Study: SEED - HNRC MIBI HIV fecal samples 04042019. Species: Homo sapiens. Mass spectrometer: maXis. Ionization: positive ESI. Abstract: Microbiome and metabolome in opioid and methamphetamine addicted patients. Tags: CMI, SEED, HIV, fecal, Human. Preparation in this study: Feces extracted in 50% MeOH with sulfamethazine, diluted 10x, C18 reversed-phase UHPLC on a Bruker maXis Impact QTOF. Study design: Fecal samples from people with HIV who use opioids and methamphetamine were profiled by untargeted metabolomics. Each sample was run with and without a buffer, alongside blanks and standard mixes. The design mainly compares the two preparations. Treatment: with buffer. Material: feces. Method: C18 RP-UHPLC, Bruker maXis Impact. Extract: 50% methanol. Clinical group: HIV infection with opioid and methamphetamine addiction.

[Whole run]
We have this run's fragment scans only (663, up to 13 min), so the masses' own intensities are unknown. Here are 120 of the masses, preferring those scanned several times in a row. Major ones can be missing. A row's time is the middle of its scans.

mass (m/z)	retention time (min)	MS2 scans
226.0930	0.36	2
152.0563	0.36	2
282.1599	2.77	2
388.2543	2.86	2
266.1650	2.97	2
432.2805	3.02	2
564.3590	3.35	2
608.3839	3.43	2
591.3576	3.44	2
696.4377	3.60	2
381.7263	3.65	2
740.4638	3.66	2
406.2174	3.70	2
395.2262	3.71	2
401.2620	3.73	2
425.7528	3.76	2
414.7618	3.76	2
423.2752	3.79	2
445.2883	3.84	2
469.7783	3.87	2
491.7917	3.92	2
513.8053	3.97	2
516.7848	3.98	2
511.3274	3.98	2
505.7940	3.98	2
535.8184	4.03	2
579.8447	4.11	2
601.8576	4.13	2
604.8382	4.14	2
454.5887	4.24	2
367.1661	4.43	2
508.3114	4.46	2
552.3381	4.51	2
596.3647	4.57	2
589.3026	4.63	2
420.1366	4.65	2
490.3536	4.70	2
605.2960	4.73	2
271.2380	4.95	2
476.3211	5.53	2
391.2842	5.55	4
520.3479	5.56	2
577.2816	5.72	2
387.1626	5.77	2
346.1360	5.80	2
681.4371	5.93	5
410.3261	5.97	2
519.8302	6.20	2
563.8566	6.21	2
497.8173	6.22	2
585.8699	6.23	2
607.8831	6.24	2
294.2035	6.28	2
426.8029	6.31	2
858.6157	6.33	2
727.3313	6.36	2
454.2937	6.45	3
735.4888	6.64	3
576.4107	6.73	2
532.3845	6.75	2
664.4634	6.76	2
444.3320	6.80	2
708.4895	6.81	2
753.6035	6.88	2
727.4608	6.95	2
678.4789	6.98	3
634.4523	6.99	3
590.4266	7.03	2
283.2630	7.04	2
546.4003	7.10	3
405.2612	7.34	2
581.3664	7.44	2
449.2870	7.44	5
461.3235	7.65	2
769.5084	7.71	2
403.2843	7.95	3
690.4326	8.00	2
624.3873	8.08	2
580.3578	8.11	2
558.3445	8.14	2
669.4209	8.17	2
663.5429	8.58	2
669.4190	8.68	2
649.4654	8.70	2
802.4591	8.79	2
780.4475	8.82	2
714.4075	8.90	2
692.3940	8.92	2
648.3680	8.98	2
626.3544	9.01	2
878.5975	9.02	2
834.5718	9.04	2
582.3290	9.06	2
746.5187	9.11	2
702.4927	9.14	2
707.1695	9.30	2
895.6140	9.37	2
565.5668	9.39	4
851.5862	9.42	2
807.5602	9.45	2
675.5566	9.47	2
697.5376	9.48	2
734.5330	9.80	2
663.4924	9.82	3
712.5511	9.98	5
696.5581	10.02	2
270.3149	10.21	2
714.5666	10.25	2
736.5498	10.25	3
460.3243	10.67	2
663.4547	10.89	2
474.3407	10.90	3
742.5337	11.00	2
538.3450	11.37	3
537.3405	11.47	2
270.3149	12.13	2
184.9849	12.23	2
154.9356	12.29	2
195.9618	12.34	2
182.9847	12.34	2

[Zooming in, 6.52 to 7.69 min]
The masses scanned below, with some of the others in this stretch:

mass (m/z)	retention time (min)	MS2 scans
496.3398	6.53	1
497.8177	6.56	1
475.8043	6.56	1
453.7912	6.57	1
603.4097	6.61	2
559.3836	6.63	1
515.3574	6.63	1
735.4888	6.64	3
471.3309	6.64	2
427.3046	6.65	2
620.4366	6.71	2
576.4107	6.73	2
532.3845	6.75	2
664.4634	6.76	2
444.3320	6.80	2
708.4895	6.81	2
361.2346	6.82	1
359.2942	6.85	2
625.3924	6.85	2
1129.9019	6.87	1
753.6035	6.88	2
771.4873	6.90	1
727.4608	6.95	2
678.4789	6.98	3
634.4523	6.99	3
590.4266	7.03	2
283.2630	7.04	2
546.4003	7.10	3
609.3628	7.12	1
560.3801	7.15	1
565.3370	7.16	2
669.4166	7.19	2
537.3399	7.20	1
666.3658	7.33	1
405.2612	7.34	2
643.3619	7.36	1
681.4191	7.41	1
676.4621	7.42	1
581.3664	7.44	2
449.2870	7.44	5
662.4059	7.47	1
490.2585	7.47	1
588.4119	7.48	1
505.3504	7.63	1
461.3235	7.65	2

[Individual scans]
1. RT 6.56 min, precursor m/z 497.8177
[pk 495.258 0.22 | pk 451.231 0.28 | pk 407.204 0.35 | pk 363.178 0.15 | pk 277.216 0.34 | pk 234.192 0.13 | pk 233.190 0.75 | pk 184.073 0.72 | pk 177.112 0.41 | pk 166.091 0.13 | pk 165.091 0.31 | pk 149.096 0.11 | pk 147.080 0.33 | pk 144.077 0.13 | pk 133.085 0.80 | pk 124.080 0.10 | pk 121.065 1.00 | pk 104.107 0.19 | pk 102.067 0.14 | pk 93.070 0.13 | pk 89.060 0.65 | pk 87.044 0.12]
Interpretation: By mass alone: 149.096 C10H13O+, 121.065 C8H9O+, 104.107 C5H14NO+, 93.070 C7H9+, 89.060 C4H9O2+, 87.044 C4H7O2+. Possible markers: 104.107 (choline), 89.060 (polyethylene glycol unit). Formula: undetermined. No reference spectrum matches.

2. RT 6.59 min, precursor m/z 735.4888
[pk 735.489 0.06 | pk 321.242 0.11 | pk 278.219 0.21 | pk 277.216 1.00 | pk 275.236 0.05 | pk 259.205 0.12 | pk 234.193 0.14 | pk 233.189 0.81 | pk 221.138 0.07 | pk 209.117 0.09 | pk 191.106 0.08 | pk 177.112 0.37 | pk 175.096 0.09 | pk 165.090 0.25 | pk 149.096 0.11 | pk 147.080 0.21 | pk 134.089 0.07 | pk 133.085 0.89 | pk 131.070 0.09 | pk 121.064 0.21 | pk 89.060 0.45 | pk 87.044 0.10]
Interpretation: [M+H]+ of C38H70O13; a weak lead is CCCCCCCCc1ccc(OCCOCCOCCOCCOCCOCCOCCOCCOCCOCCOCCOCCO)cc1 or something close to it. (p = 0.51).
Peaks: 87.044 C4H7O2+; 89.060 C4H9O2+; 121.064 C8H9O+; 131.070 C6H11O3+; 147.080 C10H11O+; 149.096 C10H13O+; 165.090 C10H13O2+; 175.096 C8H15O4+; 177.112 C8H17O4+; 191.106 C12H15O2+; 209.117 C12H17O3+; 221.138 C10H21O5+; 233.189 C16H25O+; 259.205 C18H27O+; 275.236 C19H31O+; 277.216 C18H29O2+; 321.242 C20H33O3+; 735.489 C38H71O13+ (precursor)

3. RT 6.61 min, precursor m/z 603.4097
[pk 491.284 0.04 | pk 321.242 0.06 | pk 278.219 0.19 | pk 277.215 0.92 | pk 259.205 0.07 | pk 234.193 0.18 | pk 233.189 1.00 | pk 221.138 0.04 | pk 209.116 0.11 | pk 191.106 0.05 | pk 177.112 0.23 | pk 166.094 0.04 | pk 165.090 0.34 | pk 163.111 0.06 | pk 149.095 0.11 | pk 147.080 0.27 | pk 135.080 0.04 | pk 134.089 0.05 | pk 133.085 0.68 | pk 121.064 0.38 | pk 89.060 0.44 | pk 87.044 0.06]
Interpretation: Tentatively Igepal CA, CC(C)(C)CC(C)(C)c1ccc(OCCOCCOCCOCCOCCOCCOCCOCCOCCO)cc1 (C32H58O10, [M+H]+). (p = 0.55). Likely class: Benzene and substituted derivatives.
Peaks: 87.044 C4H7O2+; 89.060 C4H9O2+; 121.064 C8H9O+; 135.080 C9H11O+; 147.080 C10H11O+; 149.095 C10H13O+; 163.111 C11H15O+; 165.090 C10H13O2+; 177.112 C8H17O4+; 191.106 C12H15O2+; 209.116 C12H17O3+; 233.189 C16H25O+; 259.205 C18H27O+; 277.215 C18H29O2+; 321.242 C20H33O3+
Structure candidates for C32H58O10 [M+H]+, most likely first: Igepal CA, CC(C)(C)CC(C)(C)c1ccc(OCCOCCOCCOCCOCCOCCOCCOCCOCCO)cc1 (0.55); other (0.45)

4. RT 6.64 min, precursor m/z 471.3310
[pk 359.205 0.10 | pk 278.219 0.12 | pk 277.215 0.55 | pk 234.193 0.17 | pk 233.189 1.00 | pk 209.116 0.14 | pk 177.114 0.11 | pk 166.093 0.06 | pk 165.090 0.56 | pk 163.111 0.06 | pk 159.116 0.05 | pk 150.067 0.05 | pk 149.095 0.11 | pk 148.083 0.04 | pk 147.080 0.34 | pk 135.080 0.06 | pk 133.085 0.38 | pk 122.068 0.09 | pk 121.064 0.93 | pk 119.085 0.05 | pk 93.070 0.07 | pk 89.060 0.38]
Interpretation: Tentatively CC(C)(C)CC(C)(C)c1ccc(OCCOCCOCCOCCOCCOCCO)cc1 (C26H46O7, [M+H]+). (p = 0.64). Likely class: Benzene and substituted derivatives.
Peaks: 93.070 C7H9+; 119.085 C9H11+; 121.064 C8H9O+; 135.080 C9H11O+; 147.080 C10H11O+; 149.095 C10H13O+; 159.116 C12H15+; 163.111 C11H15O+; 165.090 C10H13O2+; 209.116 C12H17O3+; 233.189 C16H25O+; 277.215 C18H29O2+ loss of C8H18O5; 359.205 C18H31O7+ loss of C8H16
Structure candidates for C26H46O7 [M+H]+, most likely first: CC(C)(C)CC(C)(C)c1ccc(OCCOCCOCCOCCOCCOCCO)cc1 (0.64); other (0.36)

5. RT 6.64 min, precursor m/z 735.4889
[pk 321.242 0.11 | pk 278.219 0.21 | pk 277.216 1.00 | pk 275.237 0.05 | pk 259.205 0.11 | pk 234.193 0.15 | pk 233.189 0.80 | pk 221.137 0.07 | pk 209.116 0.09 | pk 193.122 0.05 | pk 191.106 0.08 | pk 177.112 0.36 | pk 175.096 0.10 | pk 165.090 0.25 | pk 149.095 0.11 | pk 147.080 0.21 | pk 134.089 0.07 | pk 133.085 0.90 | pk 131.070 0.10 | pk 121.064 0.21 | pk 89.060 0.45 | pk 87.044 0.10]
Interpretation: [M+H]+ of C38H70O13; a weak lead is CCCCCCCCc1ccc(OCCOCCOCCOCCOCCOCCOCCOCCOCCOCCOCCOCCO)cc1 or something close to it. (p = 0.51).
Peaks: 87.044 C4H7O2+; 89.060 C4H9O2+; 121.064 C8H9O+; 131.070 C6H11O3+; 147.080 C10H11O+; 149.095 C10H13O+; 165.090 C10H13O2+; 175.096 C8H15O4+; 177.112 C8H17O4+; 191.106 C12H15O2+; 193.122 C12H17O2+; 209.116 C12H17O3+; 221.137 C10H21O5+; 233.189 C16H25O+; 259.205 C18H27O+; 275.237 C19H31O+; 277.216 C18H29O2+; 321.242 C20H33O3+

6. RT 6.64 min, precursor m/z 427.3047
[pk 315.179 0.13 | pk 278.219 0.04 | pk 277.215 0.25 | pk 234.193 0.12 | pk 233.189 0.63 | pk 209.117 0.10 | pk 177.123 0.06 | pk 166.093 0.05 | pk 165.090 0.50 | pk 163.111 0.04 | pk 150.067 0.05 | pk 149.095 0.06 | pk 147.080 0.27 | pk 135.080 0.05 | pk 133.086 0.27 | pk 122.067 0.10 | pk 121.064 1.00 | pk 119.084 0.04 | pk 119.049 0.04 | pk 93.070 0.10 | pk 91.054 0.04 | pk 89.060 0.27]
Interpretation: Likely CC(C)(C)CC(C)(C)c1ccc(OCCOCCOCCOCCOCCO)cc1 (C24H42O6, [M+H]+). (p = 0.72).
Peaks: 91.054 C7H7+; 93.070 C7H9+; 119.049 C8H7O+; 121.064 C8H9O+; 135.080 C9H11O+; 147.080 C10H11O+; 149.095 C10H13O+; 165.090 C10H13O2+; 209.117 C12H17O3+; 233.189 C16H25O+ (*CCOc1ccc(C(C)(C)CC(C)(C)C)cc1); 277.215 C18H29O2+ (*CCOCCOc1ccc(C(C)(C)CC(C)(C)C)cc1); 315.179 C16H27O6+ (*c1ccc(OCCOCCOCCOCCOCCO)cc1)
Structure candidates for C24H42O6 [M+H]+, most likely first: CC(C)(C)CC(C)(C)c1ccc(OCCOCCOCCOCCOCCO)cc1 (0.72); CCCCCC(C)(C)c1ccc(OCCOCCOCCOCCOCCO)cc1 (0.03); other (0.25)

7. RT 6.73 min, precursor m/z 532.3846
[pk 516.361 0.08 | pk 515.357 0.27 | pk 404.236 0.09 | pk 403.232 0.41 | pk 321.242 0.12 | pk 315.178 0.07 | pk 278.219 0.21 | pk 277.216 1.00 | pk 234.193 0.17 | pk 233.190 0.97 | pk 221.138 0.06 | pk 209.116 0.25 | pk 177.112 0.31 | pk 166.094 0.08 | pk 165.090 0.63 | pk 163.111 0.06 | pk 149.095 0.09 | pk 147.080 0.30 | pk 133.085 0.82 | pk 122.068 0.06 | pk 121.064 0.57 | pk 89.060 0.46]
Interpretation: Likely CC(C)(C)CC(C)(C)c1ccc(OCCOCCOCCOCCOCCOCCOCCO)cc1 (C28H50O8, [M+NH4]+). (p = 0.76). Likely class: Benzene and substituted derivatives.
Peaks: 121.064 C8H9O+; 147.080 C10H11O+; 149.095 C10H13O+; 163.111 C11H15O+; 165.090 C10H13O2+; 209.116 C12H17O3+; 233.190 C16H25O+ (*CCOc1ccc(C(C)(C)CC(C)(C)C)cc1); 277.216 C18H29O2+ (*CCOCCOc1ccc(C(C)(C)CC(C)(C)C)cc1); 315.178 C16H27O6+; 403.232 C20H35O8+ (*c1ccc(OCCOCCOCCOCCOCCOCCOCCO)cc1); 515.357 C28H51O8+ loss of NH3
Structure candidates for C28H50O8 [M+NH4]+, most likely first: CC(C)(C)CC(C)(C)c1ccc(OCCOCCOCCOCCOCCOCCOCCO)cc1 (0.76); other (0.24)

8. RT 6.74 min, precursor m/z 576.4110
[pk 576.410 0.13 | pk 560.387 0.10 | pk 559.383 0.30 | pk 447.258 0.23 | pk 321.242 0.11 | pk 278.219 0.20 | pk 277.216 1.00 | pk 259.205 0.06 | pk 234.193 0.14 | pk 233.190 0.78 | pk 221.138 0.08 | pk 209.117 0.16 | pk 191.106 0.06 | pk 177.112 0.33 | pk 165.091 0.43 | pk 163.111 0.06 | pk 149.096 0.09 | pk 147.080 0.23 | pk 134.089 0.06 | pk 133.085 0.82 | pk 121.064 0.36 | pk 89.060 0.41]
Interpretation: Tentatively Anapoe-X-114, CC(C)(C)CC(C)(C)c1ccc(OCCOCCOCCOCCOCCOCCOCCOCCO)cc1 (C30H54O9, [M+NH4]+). (p = 0.59). Likely class: Benzene and substituted derivatives.
Peaks: 89.060 C4H9O2+; 121.064 C8H9O+; 147.080 C10H11O+; 149.096 C10H13O+; 163.111 C11H15O+; 165.091 C10H13O2+; 177.112 C8H17O4+; 191.106 C12H15O2+; 209.117 C12H17O3+; 221.138 C10H21O5+; 233.190 C16H25O+; 259.205 C18H27O+; 277.216 C18H29O2+; 447.258 C22H39O9+ loss of C8H19N; 559.383 C30H55O9+ loss of NH3; 576.410 C30H58NO9+ (precursor)
Structure candidates for C30H54O9 [M+NH4]+, most likely first: Anapoe-X-114, CC(C)(C)CC(C)(C)c1ccc(OCCOCCOCCOCCOCCOCCOCCOCCO)cc1 (0.59); other (0.41)

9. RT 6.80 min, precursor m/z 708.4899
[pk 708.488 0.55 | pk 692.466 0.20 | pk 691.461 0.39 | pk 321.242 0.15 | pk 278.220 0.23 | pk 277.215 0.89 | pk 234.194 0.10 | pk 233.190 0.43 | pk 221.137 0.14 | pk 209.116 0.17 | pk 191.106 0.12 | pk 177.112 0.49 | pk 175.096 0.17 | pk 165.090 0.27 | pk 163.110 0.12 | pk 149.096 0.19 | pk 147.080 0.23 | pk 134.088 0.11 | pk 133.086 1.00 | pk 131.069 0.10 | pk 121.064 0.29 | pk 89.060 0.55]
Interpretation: Tentatively Octoxynol-11, CC(C)(C)CC(C)(C)c1ccc(OCCOCCOCCOCCOCCOCCOCCOCCOCCOCCOCCO)cc1 (C36H66O12, [M+NH4]+). (p = 0.56).
Peaks: 89.060 C4H9O2+; 121.064 C8H9O+; 131.069 C6H11O3+; 147.080 C10H11O+; 149.096 C10H13O+; 165.090 C10H13O2+; 175.096 C8H15O4+; 177.112 C8H17O4+; 191.106 C12H15O2+; 209.116 C12H17O3+; 221.137 C10H21O5+; 233.190 C16H25O+; 277.215 C18H29O2+; 321.242 C20H33O3+; 691.461 C36H67O12+ loss of NH3; 708.488 C36H70NO12+ (precursor)
Structure candidates for C36H66O12 [M+NH4]+, most likely first: Octoxynol-11, CC(C)(C)CC(C)(C)c1ccc(OCCOCCOCCOCCOCCOCCOCCOCCOCCOCCOCCO)cc1 (0.56); CCCCCCCCc1ccc(OCCOCCOCCOCCOCCOCCOCCOCCOCCOCCOCCO)cc1 (0.08); other (0.36)

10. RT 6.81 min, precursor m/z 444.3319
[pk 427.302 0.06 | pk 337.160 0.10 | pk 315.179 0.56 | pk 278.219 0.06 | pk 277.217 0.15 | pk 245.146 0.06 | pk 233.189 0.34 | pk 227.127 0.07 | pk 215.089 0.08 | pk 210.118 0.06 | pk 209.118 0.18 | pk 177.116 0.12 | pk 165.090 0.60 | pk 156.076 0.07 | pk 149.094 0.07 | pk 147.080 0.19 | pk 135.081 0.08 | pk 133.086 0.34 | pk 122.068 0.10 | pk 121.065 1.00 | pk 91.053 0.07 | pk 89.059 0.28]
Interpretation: Tentatively CC(C)(C)CC(C)(C)c1ccc(OCCOCCOCCOCCOCCO)cc1 (C24H42O6, [M+NH4]+). (p = 0.67).
Peaks: 91.053 C7H7+; 121.065 C8H9O+; 135.081 C9H11O+; 147.080 C10H11O+; 165.090 C10H13O2+; 227.127 C12H19O4+; 233.189 C16H25O+; 315.179 C16H27O6+ loss of C8H19N
Structure candidates for C24H42O6 [M+NH4]+, most likely first: CC(C)(C)CC(C)(C)c1ccc(OCCOCCOCCOCCOCCO)cc1 (0.67); CCCCCC(C)(C)c1ccc(OCCOCCOCCOCCOCCO)cc1 (0.04); other (0.29)

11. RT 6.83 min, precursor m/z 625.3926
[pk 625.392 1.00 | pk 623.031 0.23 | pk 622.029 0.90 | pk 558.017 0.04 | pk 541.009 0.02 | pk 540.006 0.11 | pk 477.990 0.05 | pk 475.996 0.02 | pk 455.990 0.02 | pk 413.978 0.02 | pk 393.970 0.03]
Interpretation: Ion formula C32H58NaO10+; adduct and structure open. This ion alone may not settle the call. Some main peaks are unassigned, so the spectrum may be mixed.

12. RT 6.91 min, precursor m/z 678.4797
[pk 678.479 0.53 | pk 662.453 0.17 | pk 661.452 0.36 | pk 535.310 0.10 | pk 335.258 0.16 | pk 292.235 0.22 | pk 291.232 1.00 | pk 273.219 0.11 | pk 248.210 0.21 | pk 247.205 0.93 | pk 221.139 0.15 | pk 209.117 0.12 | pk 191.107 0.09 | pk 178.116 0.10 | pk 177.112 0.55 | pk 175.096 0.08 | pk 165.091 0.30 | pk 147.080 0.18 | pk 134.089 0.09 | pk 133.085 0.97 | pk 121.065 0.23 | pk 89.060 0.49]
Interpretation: Tentative composition C35H68NO11+. (p = 0.78).
Peaks: 89.060 C4H9O2+; 121.065 C8H9O+; 147.080 C10H11O+; 165.091 C10H13O2+; 175.096 C8H15O4+; 177.112 C8H17O4+; 209.117 C12H17O3+; 247.205 C17H27O+; 335.258 C21H35O3+; 535.310 C26H47O11+ loss of C9H21N; 661.452 C35H65O11+ loss of NH3; 678.479 C35H68NO11+ (precursor)

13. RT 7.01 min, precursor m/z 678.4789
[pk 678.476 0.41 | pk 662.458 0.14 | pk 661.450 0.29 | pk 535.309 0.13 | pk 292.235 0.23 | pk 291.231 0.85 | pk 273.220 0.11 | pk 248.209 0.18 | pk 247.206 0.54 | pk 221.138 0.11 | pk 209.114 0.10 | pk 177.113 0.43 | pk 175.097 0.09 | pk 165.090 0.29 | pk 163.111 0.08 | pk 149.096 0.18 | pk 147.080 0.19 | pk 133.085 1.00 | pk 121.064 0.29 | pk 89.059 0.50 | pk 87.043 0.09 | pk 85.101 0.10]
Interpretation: [M+NH4]+ of C35H64O11; a weak lead is CCCCCCCCCc1ccc(OCCOCCOCCOCCOCCOCCOCCOCCOCCOCCO)cc1 or something close to it. (p = 0.51).
Peaks: 85.101 C6H13+; 87.043 C4H7O2+; 89.059 C4H9O2+; 121.064 C8H9O+; 147.080 C10H11O+; 149.096 C10H13O+; 163.111 C11H15O+; 165.090 C10H13O2+; 175.097 C8H15O4+; 177.113 C8H17O4+; 221.138 C10H21O5+; 247.206 C17H27O+; 273.220 C19H29O+; 291.231 C19H31O2+; 535.309 C26H47O11+ loss of C9H21N; 661.450 C35H65O11+ loss of NH3; 678.476 C35H68NO11+ (precursor)
Structure candidates for C35H64O11 [M+NH4]+, most likely first: CCCCCCCCCc1ccc(OCCOCCOCCOCCOCCOCCOCCOCCOCCOCCO)cc1 (0.27); CCCCCCC(C)(C)c1ccc(OCCOCCOCCOCCOCCOCCOCCOCCOCCOCCO)cc1 (0.16); CC(C)CC(C)CC(C)c1ccc(OCCOCCOCCOCCOCCOCCOCCOCCOCCOCCO)cc1 (0.04); other (0.53)

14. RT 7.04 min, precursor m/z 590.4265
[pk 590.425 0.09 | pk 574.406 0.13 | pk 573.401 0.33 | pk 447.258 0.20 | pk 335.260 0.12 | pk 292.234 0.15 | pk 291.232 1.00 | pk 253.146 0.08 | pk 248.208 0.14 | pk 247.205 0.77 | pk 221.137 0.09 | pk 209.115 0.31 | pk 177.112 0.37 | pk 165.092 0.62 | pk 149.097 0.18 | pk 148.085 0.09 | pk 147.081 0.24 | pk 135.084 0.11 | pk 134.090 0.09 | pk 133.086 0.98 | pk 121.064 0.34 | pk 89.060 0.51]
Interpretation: [M+NH4]+ of C31H56O9; a weak lead is CCCCCCCCCc1ccc(OCCOCCOCCOCCOCCOCCOCCOCCO)cc1 or something close to it. (p = 0.52). Likely class: Benzene and substituted derivatives.
Peaks: 121.064 C8H9O+; 147.081 C10H11O+; 247.205 C17H27O+; 291.232 C19H31O2+; 447.258 C22H39O9+ loss of C9H21N; 590.425 C31H60NO9+ (precursor)
Structure candidates for C31H56O9 [M+NH4]+, most likely first: CCCCCCC(C)(C)c1ccc(OCCOCCOCCOCCOCCOCCOCCOCCO)cc1 (0.19); CCCCCCCCCc1ccc(OCCOCCOCCOCCOCCOCCOCCOCCO)cc1 (0.19); other (0.62)

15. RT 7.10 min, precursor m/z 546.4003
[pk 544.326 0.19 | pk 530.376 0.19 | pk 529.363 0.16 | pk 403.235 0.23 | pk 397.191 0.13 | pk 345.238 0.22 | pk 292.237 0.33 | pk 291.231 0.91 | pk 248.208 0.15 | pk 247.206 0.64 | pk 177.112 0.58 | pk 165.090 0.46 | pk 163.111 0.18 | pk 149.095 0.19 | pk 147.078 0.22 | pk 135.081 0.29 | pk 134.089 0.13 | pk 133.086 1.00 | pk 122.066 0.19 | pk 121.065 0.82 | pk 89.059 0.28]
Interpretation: [M+NH4]+ of C29H52O8; a weak lead is CCCCCCCCCc1ccc(OCCOCCOCCOCCOCCOCCOCCO)cc1 or something close to it. (p = 0.52). Likely class: Benzene and substituted derivatives.
Peaks: 121.065 C8H9O+; 135.081 C9H11O+; 149.095 C10H13O+; 163.111 C11H15O+; 165.090 C10H13O2+; 291.231 C19H31O2+
Structure candidates for C29H52O8 [M+NH4]+, most likely first: CCCCCCCCCc1ccc(OCCOCCOCCOCCOCCOCCOCCO)cc1 (0.21); CCCCCCC(C)(C)c1ccc(OCCOCCOCCOCCOCCOCCOCCO)cc1 (0.18); other (0.61)

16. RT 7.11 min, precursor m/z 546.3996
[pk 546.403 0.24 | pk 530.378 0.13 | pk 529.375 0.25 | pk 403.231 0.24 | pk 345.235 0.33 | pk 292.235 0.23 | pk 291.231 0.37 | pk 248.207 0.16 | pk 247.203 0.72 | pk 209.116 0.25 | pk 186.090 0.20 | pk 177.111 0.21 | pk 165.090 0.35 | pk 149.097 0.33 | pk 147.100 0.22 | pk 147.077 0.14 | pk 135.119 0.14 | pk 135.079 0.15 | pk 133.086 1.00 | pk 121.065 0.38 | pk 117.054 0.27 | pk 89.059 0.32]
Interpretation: Tentative composition C29H56NO8+. This scan alone may not settle the call. (p = 0.75).
Peaks: 117.054 C5H9O3+; 121.065 C8H9O+; 165.090 C10H13O2+; 209.116 C12H17O3+; 291.231 C19H31O2+; 403.231 C20H35O8+ loss of C9H21N; 546.403 C29H56NO8+ (precursor)
Structure candidates for C29H52O8 [M+NH4]+, most likely first: CCCCCCCCCc1ccc(OCCOCCOCCOCCOCCOCCOCCO)cc1 (0.23); other (0.77)

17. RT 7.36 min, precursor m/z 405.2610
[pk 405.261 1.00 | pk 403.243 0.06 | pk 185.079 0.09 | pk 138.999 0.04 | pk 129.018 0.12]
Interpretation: Tentative composition C22H38NaO5+. This scan alone may not settle the call. (p = 0.74).
Peaks: 129.018 C5H5O4+; 138.999 C4H4NaO4+; 185.079 C7H14NaO4+; 405.261 C22H38NaO5+ (precursor)
Structure candidates for C22H38O5 [M+Na]+, most likely first: misoprostol, CCCCC(C)(O)CC=CC1C(O)CC(=O)C1CCCCCCC(=O)OC (0.17); 4-(12-hydroxyoctadec-9-enoxy)-4-oxobut-2-enoic acid, CCCCCCC(O)CC=CCCCCCCCCOC(=O)C=CC(=O)O (0.03); other (0.80)

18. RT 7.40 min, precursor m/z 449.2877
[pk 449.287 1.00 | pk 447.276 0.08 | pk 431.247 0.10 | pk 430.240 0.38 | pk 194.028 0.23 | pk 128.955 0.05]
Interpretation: Tentative composition C24H42NaO6+. This ion alone may not settle the call.

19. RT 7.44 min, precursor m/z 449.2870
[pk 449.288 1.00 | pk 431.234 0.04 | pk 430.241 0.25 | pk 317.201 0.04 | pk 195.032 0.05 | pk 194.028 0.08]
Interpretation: Ion formula C24H42NaO6+; adduct and structure open. This ion alone may not settle the call.

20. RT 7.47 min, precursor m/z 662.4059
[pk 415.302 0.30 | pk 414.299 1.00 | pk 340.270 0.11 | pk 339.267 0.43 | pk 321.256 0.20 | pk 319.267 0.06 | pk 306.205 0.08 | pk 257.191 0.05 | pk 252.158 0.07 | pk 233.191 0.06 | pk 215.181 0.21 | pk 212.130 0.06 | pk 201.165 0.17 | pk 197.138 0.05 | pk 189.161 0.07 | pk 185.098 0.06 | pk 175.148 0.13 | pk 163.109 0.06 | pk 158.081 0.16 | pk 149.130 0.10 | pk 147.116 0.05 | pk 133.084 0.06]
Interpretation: By mass alone: 158.081 C7H12NO3+, 147.116 C11H15+. Formula: undetermined. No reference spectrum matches.

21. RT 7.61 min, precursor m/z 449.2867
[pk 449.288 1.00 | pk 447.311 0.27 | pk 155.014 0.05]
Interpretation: Tentative composition C24H42NaO6+. This ion alone may not settle the call.

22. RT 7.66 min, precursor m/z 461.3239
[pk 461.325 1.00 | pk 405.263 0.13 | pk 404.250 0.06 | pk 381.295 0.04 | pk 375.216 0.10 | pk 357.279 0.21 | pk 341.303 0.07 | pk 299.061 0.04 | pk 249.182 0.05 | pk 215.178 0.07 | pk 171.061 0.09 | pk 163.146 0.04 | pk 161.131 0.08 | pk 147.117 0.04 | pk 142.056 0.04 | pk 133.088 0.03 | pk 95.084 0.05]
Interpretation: Likely formula C26H46O5 ([M+Na]+, ion C26H46NaO5+). (p = 0.82). Likely class: Benzene and substituted derivatives. This scan alone may not settle the call.
Peaks: 95.084 C7H11+; 161.131 C12H17+; 171.061 C6H12NaO4+; 249.182 C14H26NaO2+; 341.303 C21H41O3+ loss of C5H5NaO2; 357.279 C24H37O2+; 381.295 C21H42NaO4+ loss of C5H4O; 461.325 C26H46NaO5+ (precursor)

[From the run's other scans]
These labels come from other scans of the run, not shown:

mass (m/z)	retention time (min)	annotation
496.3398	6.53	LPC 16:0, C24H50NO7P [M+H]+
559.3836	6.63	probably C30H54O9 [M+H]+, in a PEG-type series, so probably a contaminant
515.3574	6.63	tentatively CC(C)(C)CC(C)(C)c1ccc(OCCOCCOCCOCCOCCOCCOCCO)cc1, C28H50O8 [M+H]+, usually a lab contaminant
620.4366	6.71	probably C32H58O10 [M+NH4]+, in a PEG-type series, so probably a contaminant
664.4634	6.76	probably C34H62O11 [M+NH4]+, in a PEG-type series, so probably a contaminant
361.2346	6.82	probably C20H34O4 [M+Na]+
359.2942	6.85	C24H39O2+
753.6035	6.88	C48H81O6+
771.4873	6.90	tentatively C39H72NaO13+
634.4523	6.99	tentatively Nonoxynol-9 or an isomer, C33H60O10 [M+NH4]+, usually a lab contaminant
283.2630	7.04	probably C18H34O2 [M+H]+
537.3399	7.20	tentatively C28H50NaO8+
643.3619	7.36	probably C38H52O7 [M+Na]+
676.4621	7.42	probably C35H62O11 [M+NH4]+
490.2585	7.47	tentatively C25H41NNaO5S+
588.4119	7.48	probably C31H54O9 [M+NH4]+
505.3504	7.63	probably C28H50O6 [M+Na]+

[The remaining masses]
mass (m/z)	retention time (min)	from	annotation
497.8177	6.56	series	probably an ethoxylated polymer, in a series 44.026 Da apart in neutral mass
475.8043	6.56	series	probably an ethoxylated polymer, in a series 44.026 Da apart in neutral mass
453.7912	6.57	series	probably an ethoxylated polymer, in a series 44.026 Da apart in neutral mass
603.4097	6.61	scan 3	tentatively Igepal CA, C32H58O10 [M+H]+, usually a lab contaminant
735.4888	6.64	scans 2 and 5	tentatively CCCCCCCCc1ccc(OCCOCCOCCOCCOCCOCCOCCOCCOCCOCCOCCOCCO)cc1 or an isomer, C38H70O13 [M+H]+, usually a lab contaminant
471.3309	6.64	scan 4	tentatively CC(C)(C)CC(C)(C)c1ccc(OCCOCCOCCOCCOCCOCCO)cc1, C26H46O7 [M+H]+, usually a lab contaminant
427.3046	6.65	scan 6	likely CC(C)(C)CC(C)(C)c1ccc(OCCOCCOCCOCCOCCO)cc1, C24H42O6 [M+H]+, usually a lab contaminant
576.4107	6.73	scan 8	tentatively Anapoe-X-114, C30H54O9 [M+NH4]+, usually a lab contaminant
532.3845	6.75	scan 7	likely CC(C)(C)CC(C)(C)c1ccc(OCCOCCOCCOCCOCCOCCOCCO)cc1, C28H50O8 [M+NH4]+, usually a lab contaminant
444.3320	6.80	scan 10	tentatively CC(C)(C)CC(C)(C)c1ccc(OCCOCCOCCOCCOCCO)cc1, C24H42O6 [M+NH4]+, usually a lab contaminant
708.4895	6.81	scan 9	tentatively Octoxynol-11, C36H66O12 [M+NH4]+, usually a lab contaminant
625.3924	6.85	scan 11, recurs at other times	probably C32H58NaO10+ (the spectrum may be mixed) (perhaps background, or a peak's tail)
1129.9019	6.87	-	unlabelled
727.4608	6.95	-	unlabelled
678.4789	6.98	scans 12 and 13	tentatively CCCCCCCCCc1ccc(OCCOCCOCCOCCOCCOCCOCCOCCOCCOCCO)cc1 or an isomer, C35H64O11 [M+NH4]+, usually a lab contaminant
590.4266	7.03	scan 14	tentatively CCCCCCCCCc1ccc(OCCOCCOCCOCCOCCOCCOCCOCCO)cc1 or an isomer, C31H56O9 [M+NH4]+, usually a lab contaminant
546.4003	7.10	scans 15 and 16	tentatively CCCCCCCCCc1ccc(OCCOCCOCCOCCOCCOCCOCCO)cc1 or an isomer, C29H52O8 [M+NH4]+, usually a lab contaminant
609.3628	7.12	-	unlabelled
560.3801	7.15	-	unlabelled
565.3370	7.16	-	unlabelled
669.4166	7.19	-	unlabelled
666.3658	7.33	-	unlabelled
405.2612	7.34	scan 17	tentatively C22H38NaO5+
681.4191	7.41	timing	probably [M+Na]+ of the molecule that gives 676.4621 (C35H62O11)
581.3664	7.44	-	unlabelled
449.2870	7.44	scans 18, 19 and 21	tentatively C24H42NaO6+
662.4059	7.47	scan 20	unlabelled
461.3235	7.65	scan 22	probably C26H46O5 [M+Na]+

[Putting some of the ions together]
- At 7.42 min, 2 masses probably come from one molecule, C35H62O11: 676.4621 [M+NH4]+ and 681.4191 [M+Na]+.